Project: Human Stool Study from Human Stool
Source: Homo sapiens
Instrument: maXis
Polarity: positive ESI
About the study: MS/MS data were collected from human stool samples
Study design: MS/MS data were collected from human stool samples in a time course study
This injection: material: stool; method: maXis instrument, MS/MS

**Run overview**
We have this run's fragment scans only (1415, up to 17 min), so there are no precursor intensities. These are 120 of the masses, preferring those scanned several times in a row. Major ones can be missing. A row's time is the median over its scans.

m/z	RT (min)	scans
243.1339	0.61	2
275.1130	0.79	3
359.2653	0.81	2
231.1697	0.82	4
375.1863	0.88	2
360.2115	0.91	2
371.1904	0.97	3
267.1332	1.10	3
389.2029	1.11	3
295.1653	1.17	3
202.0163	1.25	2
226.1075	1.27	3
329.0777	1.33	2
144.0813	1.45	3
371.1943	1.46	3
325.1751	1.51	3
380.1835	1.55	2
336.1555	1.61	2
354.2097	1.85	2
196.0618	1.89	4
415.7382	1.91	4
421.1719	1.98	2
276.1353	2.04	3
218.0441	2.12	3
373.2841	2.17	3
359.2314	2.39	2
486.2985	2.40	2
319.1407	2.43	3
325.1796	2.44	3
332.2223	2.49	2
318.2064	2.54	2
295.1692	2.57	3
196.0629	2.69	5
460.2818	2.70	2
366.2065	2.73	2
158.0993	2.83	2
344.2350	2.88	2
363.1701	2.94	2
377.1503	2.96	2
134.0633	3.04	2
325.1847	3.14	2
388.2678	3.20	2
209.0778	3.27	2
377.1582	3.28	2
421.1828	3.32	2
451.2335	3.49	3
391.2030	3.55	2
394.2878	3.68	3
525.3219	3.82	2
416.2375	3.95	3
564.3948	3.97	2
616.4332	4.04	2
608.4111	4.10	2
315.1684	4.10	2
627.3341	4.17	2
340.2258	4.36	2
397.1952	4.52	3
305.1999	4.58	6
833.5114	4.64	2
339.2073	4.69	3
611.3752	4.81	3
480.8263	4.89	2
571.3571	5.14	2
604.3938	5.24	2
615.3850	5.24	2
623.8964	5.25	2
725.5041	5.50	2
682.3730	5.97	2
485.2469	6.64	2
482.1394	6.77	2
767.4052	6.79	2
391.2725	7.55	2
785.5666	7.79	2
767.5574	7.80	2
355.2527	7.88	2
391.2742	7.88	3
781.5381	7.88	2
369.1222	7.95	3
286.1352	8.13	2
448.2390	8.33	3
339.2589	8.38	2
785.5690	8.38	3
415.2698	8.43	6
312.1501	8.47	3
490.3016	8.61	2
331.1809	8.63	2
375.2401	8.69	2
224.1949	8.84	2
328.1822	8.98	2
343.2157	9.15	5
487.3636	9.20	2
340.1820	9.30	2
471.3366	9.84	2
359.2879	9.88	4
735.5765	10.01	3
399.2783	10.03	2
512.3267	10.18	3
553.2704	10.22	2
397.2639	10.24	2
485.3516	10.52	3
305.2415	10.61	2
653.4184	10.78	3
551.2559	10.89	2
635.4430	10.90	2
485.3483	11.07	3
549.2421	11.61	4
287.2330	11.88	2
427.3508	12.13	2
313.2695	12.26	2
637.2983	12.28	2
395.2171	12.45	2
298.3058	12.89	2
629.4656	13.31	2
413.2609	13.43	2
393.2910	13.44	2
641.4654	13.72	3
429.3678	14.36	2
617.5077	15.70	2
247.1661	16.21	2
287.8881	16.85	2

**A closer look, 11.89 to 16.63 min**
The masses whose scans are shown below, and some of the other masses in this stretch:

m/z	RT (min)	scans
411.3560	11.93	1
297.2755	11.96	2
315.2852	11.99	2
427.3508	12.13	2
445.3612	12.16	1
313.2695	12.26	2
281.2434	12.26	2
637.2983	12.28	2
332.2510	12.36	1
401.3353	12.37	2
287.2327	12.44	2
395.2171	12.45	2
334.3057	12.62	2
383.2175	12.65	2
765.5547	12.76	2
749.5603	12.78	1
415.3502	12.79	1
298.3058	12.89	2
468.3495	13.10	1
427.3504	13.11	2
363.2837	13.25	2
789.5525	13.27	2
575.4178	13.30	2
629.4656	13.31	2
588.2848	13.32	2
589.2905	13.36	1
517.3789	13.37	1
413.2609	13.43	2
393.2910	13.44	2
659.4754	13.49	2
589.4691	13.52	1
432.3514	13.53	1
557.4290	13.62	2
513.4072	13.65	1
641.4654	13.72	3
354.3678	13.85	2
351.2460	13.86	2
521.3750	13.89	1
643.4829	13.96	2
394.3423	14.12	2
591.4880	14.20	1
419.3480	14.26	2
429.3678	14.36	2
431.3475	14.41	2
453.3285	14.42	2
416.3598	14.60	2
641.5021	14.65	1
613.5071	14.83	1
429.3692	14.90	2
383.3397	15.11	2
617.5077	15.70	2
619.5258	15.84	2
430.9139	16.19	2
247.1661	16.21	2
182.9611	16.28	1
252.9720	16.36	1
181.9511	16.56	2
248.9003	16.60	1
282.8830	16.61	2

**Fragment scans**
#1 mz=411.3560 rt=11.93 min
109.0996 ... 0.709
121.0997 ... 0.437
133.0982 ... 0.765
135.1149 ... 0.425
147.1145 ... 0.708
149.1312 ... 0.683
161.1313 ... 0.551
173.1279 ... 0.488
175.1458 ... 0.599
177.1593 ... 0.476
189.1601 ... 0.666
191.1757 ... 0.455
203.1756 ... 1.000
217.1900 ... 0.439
Best formula C24H46N2O3 as [M+H]+; not identified further.
Peak assignments: 109.0996 = C8H13+; 121.0997 = C9H13+; 133.0982 = C5H13N2O2+; 147.1145 = C6H15N2O2+; 149.1312 = C11H17+; 161.1313 = C12H17+; 173.1279 = C8H17N2O2+; 175.1458 = C8H19N2O2+; 177.1593 = C8H21N2O2+; 189.1601 = C9H21N2O2+; 191.1757 = C9H23N2O2+; 203.1756 = C10H23N2O2+; 217.1900 = C11H25N2O2+ (loss of C13H22O)

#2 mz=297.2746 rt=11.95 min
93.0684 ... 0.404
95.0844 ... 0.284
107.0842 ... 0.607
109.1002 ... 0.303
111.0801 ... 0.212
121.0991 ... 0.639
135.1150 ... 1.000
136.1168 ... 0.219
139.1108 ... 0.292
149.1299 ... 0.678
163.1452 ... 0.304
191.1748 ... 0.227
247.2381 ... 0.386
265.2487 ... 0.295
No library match. No formula scored well. Precursor loses CH4O to 265.2487.

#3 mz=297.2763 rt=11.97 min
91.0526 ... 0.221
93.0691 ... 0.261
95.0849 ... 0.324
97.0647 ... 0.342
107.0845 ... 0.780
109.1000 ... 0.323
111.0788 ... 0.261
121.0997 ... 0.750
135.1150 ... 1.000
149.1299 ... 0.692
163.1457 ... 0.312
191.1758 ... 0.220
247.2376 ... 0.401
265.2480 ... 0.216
A weak lead: FA 18:1 methyl ester, C19H36O2, [M+H]+. Estimated probability 0.57.
Peak assignments: 91.0526 = C7H7+; 93.0691 = C7H9+; 95.0849 = C7H11+; 97.0647 = C6H9O+; 107.0845 = C8H11+; 109.1000 = C8H13+ (loss of C11H24O2); 111.0788 = C7H11O+ (loss of C12H26O); 121.0997 = C9H13+; 135.1150 = C10H15+

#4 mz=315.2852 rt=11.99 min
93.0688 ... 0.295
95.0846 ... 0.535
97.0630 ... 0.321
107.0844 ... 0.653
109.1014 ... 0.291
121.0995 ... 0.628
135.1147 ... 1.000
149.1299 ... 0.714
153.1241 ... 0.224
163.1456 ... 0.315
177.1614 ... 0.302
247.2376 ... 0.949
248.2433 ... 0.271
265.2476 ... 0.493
Best ion formula, uncertain: C19H39O3+. This scan alone may not settle the call. Some main peaks are unassigned, so the spectrum may be mixed.

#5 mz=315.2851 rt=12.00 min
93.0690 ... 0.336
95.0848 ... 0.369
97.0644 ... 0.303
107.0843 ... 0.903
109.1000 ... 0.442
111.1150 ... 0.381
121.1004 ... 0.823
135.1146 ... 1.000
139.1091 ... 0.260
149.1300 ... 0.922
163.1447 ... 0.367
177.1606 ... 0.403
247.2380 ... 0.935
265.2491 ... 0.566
Best ion formula, uncertain: C19H39O3+. This scan alone may not settle the call. Some main peaks are unassigned, so the spectrum may be mixed.

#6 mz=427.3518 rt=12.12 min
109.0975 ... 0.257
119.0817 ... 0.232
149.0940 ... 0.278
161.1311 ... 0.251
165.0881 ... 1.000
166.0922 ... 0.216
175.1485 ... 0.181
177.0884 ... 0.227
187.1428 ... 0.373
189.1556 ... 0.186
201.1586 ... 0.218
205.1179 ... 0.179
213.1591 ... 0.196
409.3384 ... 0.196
Best ion formula, uncertain: C29H47O2+. This scan alone may not settle the call. Some main peaks are unassigned, so the spectrum may be mixed.

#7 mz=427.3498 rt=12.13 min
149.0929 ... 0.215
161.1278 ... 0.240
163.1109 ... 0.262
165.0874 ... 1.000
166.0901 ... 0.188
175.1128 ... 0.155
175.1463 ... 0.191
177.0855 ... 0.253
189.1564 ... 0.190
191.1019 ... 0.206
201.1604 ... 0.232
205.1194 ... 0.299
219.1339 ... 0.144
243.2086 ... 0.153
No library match. Tentative formulas, best first: C24H47N2O4+, score 0.82. Top candidate: [M+H]+ of C24H46N2O4. If C24H47N2O4+: fragment formulas: 243.2086 C13H27N2O2+, 219.1339 C9H19N2O4+, 205.1194 C8H17N2O4+, 201.1604 C10H21N2O2+, 191.1019 C7H15N2O4+, 177.0855 C6H13N2O4+, 175.1463 C13H19+, 175.1128 C12H15O+, 165.0874 C5H13N2O4+, 163.1109 C11H15O+, 161.1278 C7H17N2O2+, 149.0929 C5H13N2O3+.

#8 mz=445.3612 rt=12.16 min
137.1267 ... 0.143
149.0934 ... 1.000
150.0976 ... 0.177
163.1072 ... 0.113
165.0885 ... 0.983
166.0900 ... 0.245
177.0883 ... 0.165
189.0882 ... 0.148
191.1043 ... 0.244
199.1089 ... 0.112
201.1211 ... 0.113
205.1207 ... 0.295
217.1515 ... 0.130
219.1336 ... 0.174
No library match. Tentative formulas, best first: C24H49N2O5+, score 0.41.

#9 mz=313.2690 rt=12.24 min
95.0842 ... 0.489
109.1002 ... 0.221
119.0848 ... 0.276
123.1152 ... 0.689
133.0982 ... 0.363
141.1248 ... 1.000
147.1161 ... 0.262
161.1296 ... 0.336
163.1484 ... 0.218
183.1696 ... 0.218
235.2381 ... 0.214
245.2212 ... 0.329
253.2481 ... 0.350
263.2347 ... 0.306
Likely formula C19H36O3 ([M+H]+, ion C19H37O3+). Estimated probability 0.92. Likely class: Fatty Acyls.
Peak assignments: 95.0842 = C7H11+; 109.1002 = C8H13+; 119.0848 = C9H11+; 123.1152 = C9H15+ (loss of C10H22O3); 147.1161 = C11H15+; 163.1484 = C12H19+; 263.2347 = C18H31O+

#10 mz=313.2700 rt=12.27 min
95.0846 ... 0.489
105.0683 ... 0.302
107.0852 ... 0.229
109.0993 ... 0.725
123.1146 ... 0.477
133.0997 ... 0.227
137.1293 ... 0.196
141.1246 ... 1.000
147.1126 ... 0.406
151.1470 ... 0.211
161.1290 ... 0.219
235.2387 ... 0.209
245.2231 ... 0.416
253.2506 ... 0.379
Best ion formula, uncertain: C19H37O3+. This scan alone may not settle the call. Some main peaks are unassigned, so the spectrum may be mixed.

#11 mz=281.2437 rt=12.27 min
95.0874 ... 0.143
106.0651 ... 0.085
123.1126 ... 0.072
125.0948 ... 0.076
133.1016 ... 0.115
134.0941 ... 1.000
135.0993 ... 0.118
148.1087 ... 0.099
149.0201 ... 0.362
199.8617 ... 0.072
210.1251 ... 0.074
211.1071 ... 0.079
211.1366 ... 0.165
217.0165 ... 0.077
Best ion formula, uncertain: C18H33O2+. This scan alone may not settle the call. Some main peaks are unassigned, so the spectrum may be mixed.

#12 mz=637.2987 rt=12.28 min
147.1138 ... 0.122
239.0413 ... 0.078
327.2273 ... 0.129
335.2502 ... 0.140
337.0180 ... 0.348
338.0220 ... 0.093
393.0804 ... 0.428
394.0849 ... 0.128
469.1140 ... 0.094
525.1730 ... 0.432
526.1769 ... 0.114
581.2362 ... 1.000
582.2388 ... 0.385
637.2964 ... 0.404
Best ion formula, uncertain: C33H51O8P2+. Estimated probability 0.58.
Ranked candidates for C33H50O8P2 [M+H]+: CC(C)(C)c1ccc(OP2(=O)OCC3(CO2)COP(=O)(Oc2ccc(C(C)(C)C)cc2C(C)(C)C)OC3)c(C(C)(C)C)c1 (0.47); none of these (0.53)
Peak assignments: 469.1140 = C21H27O8P2+ (loss of C12H24); 581.2362 = C29H43O8P2+ (loss of C4H8)

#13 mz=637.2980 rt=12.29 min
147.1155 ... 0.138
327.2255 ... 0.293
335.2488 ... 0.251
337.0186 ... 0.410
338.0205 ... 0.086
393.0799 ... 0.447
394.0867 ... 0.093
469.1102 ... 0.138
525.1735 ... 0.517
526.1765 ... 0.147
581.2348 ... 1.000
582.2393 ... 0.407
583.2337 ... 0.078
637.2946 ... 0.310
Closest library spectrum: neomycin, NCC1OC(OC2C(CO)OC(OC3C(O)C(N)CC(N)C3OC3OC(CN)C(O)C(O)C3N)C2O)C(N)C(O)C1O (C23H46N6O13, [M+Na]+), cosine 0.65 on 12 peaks; too weak to name it. No formula scored well. Precursor loses C4H8 to 581.2348.

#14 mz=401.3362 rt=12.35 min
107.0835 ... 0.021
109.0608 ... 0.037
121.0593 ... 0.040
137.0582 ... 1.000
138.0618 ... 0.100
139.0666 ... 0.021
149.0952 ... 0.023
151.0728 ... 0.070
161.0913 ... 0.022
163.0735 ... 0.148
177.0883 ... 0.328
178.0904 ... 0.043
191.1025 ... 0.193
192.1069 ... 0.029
Best ion formula, uncertain: C27H45O2+. This scan alone may not settle the call. Estimated probability 0.78.
Ranked candidates for C27H44O2 [M+H]+: CC(=CCCC1(C)CCc2cc(O)cc(C)c2O1)CCCC(C)CCCC(C)C (0.25); none of these (0.75)
Peak assignments: 137.0582 = C8H9O2+; 163.0735 = C10H11O2+

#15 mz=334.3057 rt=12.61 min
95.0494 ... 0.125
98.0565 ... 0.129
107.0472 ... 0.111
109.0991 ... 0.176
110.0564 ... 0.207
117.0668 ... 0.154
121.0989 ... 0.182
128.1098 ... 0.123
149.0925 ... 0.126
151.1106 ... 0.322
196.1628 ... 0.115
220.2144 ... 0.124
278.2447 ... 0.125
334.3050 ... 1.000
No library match. No formula scored well. Precursor loses C4H8 to 278.2447.

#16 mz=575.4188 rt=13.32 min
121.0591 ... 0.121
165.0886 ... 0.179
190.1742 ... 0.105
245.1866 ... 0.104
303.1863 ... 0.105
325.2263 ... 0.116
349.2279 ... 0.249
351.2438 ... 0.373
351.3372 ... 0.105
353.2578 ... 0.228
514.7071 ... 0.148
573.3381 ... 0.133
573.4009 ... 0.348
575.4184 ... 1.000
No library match. No formula scored well.

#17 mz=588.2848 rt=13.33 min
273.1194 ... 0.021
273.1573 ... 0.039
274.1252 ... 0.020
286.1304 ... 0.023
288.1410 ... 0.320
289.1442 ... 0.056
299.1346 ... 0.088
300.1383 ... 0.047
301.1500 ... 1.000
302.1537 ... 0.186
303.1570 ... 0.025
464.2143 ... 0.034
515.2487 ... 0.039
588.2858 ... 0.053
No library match. Tentative formulas, best first: C28H48NO8P2+, score 0.18.

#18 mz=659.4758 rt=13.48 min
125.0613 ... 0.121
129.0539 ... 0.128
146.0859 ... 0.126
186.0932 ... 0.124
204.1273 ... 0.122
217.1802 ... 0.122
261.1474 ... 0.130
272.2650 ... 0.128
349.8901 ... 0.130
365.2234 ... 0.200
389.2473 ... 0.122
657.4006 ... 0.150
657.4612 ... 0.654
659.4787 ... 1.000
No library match. No formula scored well. Low-mass fragments fit 125.0613 C7H9O2+.

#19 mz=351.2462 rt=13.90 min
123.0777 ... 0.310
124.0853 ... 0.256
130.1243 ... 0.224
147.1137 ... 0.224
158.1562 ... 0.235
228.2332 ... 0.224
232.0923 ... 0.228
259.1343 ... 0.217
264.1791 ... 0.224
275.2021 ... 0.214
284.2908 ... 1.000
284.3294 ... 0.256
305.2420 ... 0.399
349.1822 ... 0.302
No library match. No formula scored well. Precursor loses CH2O2 to 305.2420. Low-mass fragments fit 130.1243 C7H16NO+.

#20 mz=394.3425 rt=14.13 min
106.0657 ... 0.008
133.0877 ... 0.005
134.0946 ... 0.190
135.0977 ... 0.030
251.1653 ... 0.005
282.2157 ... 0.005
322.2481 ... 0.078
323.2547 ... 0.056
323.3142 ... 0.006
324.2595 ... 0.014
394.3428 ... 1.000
Tentatively DODPA, CC(C)(C)CC(C)(C)c1ccc(Nc2ccc(C(C)(C)CC(C)(C)C)cc2)cc1 (C28H43N, [M+H]+). This scan alone may not settle the call. Estimated probability 0.57.
Ranked candidates for C28H43N [M+H]+: DODPA, CC(C)(C)CC(C)(C)c1ccc(Nc2ccc(C(C)(C)CC(C)(C)C)cc2)cc1 (0.57); CCC(C)CC(C)(C)c1ccc(Nc2ccc(C(C)(C)CC(C)(C)C)cc2)cc1 (0.03); none of these (0.40)
Peak assignments: 134.0946 = C9H12N+; 394.3428 = precursor

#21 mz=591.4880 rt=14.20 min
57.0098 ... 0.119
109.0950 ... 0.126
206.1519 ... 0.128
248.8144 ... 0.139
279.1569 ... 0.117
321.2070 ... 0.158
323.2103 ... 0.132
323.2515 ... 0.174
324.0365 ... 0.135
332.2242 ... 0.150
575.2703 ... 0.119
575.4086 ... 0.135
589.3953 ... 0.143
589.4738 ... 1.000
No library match. Tentative formulas, best first: C39H63N2O2+, score 0.14.

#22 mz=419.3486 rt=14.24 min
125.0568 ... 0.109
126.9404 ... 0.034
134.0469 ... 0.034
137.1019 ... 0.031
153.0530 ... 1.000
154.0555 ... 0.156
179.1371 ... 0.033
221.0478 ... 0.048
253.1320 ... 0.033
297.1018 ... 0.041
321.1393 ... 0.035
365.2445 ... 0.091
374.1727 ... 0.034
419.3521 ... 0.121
Best ion formula, uncertain: C27H47O3+. This scan alone may not settle the call. Estimated probability 0.78.
Peak assignments: 153.0530 = C8H9O3+; 419.3521 = precursor

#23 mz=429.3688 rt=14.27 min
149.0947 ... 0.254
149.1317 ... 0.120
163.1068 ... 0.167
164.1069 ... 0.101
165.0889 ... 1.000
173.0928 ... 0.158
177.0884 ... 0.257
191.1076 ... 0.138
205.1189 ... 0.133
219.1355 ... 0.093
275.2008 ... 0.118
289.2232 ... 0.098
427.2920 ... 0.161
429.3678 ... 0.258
Best ion formula, uncertain: C29H49O2+. Some main peaks are unassigned, so the spectrum may be mixed.

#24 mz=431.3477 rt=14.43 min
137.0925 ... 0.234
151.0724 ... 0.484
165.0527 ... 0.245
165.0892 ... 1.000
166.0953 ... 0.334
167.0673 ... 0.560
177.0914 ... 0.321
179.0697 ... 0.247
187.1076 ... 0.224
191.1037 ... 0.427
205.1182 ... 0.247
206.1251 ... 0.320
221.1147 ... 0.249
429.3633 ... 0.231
Best ion formula, uncertain: C28H47O3+. This scan alone may not settle the call. Some main peaks are unassigned, so the spectrum may be mixed.

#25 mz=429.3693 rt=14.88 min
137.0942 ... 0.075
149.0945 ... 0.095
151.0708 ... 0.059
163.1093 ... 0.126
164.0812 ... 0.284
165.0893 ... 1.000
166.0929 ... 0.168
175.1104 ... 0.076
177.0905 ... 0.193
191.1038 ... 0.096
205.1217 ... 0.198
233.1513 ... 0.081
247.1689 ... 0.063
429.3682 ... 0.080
Likely formula C29H48O2 ([M+H]+, ion C29H49O2+). Estimated probability 0.72. Likely class: Prenol lipids.
Peak assignments: 137.0942 = C9H13O+; 149.0945 = C10H13O+; 165.0893 = C10H13O2+; 175.1104 = C12H15O+; 177.0905 = C11H13O2+; 205.1217 = C13H17O2+; 233.1513 = C15H21O2+ (loss of C14H28); 247.1689 = C16H23O2+ (loss of C13H26); 429.3682 = precursor

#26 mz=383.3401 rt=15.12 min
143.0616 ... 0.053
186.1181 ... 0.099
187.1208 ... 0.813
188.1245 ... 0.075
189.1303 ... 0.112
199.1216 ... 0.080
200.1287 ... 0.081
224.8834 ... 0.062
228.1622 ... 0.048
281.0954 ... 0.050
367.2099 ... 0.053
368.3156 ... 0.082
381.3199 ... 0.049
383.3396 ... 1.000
Best ion formula, uncertain: C26H43N2+. This scan alone may not settle the call. Estimated probability 0.70.
Peak assignments: 143.0616 = C9H7N2+; 187.1208 = C12H15N2+ (loss of C14H28); 199.1216 = C13H15N2+ (loss of C13H28); 383.3396 = precursor

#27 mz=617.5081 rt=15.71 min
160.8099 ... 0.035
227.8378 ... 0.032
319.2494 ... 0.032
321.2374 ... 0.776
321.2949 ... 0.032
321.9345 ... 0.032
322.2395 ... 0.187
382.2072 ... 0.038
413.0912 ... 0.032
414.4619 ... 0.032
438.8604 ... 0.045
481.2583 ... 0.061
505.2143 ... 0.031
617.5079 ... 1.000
Likely formula C37H70O5 ([M+Na]+, ion C37H70NaO5+). This scan alone may not settle the call. Estimated probability 0.86.
Peak assignments: 319.2494 = C17H35O5+; 321.2374 = C18H34NaO3+; 617.5079 = precursor

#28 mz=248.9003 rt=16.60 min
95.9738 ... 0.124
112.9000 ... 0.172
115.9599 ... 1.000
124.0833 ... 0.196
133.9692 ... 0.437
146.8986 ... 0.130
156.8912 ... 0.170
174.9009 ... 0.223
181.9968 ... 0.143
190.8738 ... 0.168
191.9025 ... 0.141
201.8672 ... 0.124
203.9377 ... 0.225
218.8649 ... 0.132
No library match. No formula scored well. Precursor loses C2H2O3 to 174.9009.

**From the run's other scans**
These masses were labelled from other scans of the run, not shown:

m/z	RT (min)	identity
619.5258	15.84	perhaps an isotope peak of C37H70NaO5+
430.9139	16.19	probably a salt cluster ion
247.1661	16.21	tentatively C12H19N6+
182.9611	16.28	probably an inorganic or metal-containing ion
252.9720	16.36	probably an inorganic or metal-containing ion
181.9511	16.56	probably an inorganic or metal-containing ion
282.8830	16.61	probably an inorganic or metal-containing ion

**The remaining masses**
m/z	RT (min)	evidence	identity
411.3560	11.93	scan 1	probably C24H46N2O3 [M+H]+
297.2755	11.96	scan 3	tentatively FA 18:1 methyl ester, C19H36O2 [M+H]+
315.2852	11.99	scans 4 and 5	tentatively C19H39O3+ (the spectrum may be mixed)
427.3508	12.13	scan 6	tentatively C29H47O2+ (the spectrum may be mixed)
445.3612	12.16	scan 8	unknown
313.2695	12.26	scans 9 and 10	probably C19H36O3 [M+H]+
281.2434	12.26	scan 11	tentatively C18H33O2+ (the spectrum may be mixed)
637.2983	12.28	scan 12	tentatively C33H51O8P2+
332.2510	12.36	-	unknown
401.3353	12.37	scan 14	tentatively C27H45O2+
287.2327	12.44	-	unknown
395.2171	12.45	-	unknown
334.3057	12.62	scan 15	unknown
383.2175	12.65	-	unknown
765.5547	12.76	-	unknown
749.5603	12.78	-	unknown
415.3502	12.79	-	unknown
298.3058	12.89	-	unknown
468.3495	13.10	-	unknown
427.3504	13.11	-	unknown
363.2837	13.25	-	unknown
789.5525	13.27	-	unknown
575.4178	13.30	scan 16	unknown
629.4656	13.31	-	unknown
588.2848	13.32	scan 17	unknown
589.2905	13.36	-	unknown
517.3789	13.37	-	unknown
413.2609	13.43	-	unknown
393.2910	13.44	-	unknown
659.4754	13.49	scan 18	unknown
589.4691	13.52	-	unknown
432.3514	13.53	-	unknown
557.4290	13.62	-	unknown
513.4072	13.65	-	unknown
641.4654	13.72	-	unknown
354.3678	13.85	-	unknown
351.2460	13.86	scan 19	unknown
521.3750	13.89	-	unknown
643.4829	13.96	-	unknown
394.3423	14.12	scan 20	tentatively DODPA, C28H43N [M+H]+, usually a lab contaminant
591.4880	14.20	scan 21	unknown
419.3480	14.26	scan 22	tentatively C27H47O3+
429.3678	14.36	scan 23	tentatively C29H49O2+ (the spectrum may be mixed)
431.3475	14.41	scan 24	tentatively C28H47O3+ (the spectrum may be mixed)
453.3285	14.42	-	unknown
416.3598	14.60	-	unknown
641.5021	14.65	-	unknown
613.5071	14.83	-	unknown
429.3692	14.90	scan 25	probably C29H48O2 [M+H]+
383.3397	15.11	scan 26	tentatively C26H43N2+
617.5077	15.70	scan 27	probably C37H70O5 [M+Na]+
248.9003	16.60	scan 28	unknown